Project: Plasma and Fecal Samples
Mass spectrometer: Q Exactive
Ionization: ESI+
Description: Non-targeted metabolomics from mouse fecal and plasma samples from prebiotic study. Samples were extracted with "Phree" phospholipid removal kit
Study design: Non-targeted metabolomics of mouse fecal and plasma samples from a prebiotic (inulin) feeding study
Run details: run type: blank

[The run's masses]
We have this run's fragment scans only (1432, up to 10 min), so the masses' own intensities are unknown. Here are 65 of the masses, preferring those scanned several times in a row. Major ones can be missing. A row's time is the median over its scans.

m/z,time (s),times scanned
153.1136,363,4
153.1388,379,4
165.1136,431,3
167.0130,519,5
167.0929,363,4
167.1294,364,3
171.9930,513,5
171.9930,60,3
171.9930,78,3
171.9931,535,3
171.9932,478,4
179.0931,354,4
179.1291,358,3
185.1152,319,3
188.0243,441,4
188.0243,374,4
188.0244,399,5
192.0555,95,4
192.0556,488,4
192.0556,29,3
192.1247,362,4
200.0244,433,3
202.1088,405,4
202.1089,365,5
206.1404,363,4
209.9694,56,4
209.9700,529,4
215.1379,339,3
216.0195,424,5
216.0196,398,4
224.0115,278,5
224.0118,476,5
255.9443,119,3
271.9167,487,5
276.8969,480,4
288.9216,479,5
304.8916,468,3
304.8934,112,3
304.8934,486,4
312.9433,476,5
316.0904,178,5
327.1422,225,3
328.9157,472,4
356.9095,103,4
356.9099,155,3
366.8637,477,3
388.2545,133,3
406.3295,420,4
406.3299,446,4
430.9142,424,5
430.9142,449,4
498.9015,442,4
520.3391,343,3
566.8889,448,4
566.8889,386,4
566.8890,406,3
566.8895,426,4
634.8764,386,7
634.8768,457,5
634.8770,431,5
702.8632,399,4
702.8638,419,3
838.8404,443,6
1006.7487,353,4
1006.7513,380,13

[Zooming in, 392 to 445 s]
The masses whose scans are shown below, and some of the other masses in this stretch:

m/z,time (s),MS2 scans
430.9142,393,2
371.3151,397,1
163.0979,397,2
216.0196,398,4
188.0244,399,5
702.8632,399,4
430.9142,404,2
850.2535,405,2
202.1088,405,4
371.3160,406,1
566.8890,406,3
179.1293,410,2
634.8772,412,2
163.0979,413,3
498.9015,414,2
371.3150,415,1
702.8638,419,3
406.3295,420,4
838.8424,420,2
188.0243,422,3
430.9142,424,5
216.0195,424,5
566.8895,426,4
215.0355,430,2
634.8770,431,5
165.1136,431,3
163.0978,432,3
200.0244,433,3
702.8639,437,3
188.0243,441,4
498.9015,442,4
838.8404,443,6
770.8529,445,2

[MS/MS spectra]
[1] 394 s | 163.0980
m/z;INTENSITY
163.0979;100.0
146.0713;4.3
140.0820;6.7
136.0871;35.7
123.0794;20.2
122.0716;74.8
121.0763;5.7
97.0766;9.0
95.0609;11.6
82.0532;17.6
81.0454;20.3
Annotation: Composition C8H11N4+; not identified further.

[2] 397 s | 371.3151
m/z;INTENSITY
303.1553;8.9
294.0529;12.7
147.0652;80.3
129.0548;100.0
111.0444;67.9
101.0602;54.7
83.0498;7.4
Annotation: Fragments: 147.0652 C6H11O4+, 129.0548 C6H9O3+, 111.0444 C6H7O2+, 101.0602 C5H9O2+, 83.0498 C5H7O+. C22H42O4, [M+H]+: Di(2-ethylhexyl) adipate or an isomer (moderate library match). CCCCC(CC)COC(=O)CCCCC(=O)OCC(CC)CCCC

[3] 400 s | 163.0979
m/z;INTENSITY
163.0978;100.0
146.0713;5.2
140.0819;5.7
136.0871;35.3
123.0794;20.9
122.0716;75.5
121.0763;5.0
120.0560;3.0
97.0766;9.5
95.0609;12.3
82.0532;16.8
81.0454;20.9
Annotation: Composition C8H11N4+; not identified further.

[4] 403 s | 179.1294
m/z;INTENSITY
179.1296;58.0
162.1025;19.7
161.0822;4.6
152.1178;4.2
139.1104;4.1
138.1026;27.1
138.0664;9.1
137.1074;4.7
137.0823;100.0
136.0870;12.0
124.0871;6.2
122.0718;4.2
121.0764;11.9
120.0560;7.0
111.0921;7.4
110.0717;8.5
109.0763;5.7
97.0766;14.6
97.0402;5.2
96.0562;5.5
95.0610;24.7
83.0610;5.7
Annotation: Composition C9H15N4+; not identified further.

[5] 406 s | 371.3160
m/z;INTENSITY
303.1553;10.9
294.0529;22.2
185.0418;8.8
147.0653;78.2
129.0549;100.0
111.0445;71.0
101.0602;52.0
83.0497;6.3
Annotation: Assigned ions: 147.0653 C6H11O4+, 129.0549 C6H9O3+, 111.0445 C6H7O2+, 101.0602 C5H9O2+. Level 3: C22H42O4 | [M+H]+ | Di(2-ethylhexyl) adipate or isomer | CCCCC(CC)COC(=O)CCCCC(=O)OCC(CC)CCCC

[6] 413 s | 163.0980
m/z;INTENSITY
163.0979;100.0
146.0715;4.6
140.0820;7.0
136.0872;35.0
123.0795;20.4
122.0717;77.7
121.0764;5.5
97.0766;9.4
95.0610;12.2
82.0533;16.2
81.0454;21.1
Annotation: Composition C8H11N4+; not identified further.

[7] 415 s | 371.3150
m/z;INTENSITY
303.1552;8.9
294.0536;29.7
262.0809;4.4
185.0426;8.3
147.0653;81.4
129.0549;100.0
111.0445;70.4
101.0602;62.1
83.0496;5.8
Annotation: Fragment formulas: 147.0653 C6H11O4+, 129.0549 C6H9O3+, 111.0445 C6H7O2+. [M+H]+ of C22H42O4. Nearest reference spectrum Di(2-ethylhexyl) adipate, C(CCCC(=O)OCC(CC)CCCC)C(=O)OCC(CC)CCCC; the fit is partial, so an isomer is as likely.

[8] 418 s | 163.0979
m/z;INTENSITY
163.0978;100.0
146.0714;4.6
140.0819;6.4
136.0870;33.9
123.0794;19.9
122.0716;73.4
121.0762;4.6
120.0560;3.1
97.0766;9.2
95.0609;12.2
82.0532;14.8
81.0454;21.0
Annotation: Composition C8H11N4+; not identified further.

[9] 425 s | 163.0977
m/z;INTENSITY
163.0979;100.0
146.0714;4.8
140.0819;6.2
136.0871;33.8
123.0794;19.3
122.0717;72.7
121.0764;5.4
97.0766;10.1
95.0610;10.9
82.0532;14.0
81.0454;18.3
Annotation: Fragment formulas: 136.0871 C7H10N3+, 122.0717 C6H8N3+, 121.0764 C7H9N2+, 97.0766 C5H9N2+, 95.0610 C5H7N2+, 81.0454 C4H5N2+. Composition C8H11N4+; not identified further.

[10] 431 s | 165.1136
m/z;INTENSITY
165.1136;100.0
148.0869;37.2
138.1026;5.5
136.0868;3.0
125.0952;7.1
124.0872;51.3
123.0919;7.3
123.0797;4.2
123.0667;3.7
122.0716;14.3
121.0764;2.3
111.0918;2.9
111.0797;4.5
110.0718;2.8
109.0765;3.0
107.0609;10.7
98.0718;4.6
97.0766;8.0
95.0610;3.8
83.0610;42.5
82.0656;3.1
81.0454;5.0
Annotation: Composition C8H13N4+; not identified further.

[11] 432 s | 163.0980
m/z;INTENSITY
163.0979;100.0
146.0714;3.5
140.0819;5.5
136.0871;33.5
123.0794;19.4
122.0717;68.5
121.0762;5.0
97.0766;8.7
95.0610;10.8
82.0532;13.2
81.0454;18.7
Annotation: Assigned product ions: 136.0871 C7H10N3+, 122.0717 C6H8N3+, 95.0610 C5H7N2+, 81.0454 C4H5N2+. Composition C8H11N4+; not identified further.

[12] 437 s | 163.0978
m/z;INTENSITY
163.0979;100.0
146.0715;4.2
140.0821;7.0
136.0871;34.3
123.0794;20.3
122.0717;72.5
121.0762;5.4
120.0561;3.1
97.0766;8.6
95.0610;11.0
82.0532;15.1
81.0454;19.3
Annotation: Composition C8H11N4+; not identified further.

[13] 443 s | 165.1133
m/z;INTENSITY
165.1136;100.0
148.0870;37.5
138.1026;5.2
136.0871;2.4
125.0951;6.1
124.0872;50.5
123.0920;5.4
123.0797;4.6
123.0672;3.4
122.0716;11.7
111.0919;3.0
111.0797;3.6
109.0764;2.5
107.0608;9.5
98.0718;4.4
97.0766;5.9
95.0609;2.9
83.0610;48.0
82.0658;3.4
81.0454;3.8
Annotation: Peaks explained: 148.0870 C8H10N3+, 124.0872 C6H10N3+, 122.0716 C6H8N3+, 107.0608 C6H7N2+, 97.0766 C5H9N2+, 83.0610 C4H7N2+. Composition C8H13N4+; not identified further.

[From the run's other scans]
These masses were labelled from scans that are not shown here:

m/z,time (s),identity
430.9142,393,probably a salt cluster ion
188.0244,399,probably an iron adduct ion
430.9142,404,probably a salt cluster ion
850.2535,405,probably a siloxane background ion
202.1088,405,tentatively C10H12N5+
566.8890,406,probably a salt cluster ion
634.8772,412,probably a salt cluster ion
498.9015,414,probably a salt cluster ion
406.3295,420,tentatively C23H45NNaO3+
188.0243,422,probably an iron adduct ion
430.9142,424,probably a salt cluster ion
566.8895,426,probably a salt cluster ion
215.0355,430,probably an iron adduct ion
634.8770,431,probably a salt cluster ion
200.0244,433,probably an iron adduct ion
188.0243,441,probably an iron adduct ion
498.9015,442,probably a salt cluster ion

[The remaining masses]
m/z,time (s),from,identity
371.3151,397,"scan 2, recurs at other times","tentatively Di(2-ethylhexyl) adipate or an isomer, C22H42O4 [M+H]+, usually a lab contaminant (perhaps background, or a peak's tail)"
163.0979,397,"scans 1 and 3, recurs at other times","C8H11N4+ (perhaps background, or a peak's tail)"
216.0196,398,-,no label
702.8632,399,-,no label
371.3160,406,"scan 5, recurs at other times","tentatively Di(2-ethylhexyl) adipate or an isomer, C22H42O4 [M+H]+, usually a lab contaminant (perhaps background, or a peak's tail)"
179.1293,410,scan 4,C9H15N4+
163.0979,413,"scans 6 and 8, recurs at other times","C8H11N4+ (perhaps background, or a peak's tail)"
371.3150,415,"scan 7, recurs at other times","tentatively Di(2-ethylhexyl) adipate or an isomer, C22H42O4 [M+H]+, usually a lab contaminant (perhaps background, or a peak's tail)"
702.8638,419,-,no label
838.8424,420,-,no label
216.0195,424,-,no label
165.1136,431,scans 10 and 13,C8H13N4+
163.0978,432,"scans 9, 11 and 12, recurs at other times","C8H11N4+ (perhaps background, or a peak's tail)"
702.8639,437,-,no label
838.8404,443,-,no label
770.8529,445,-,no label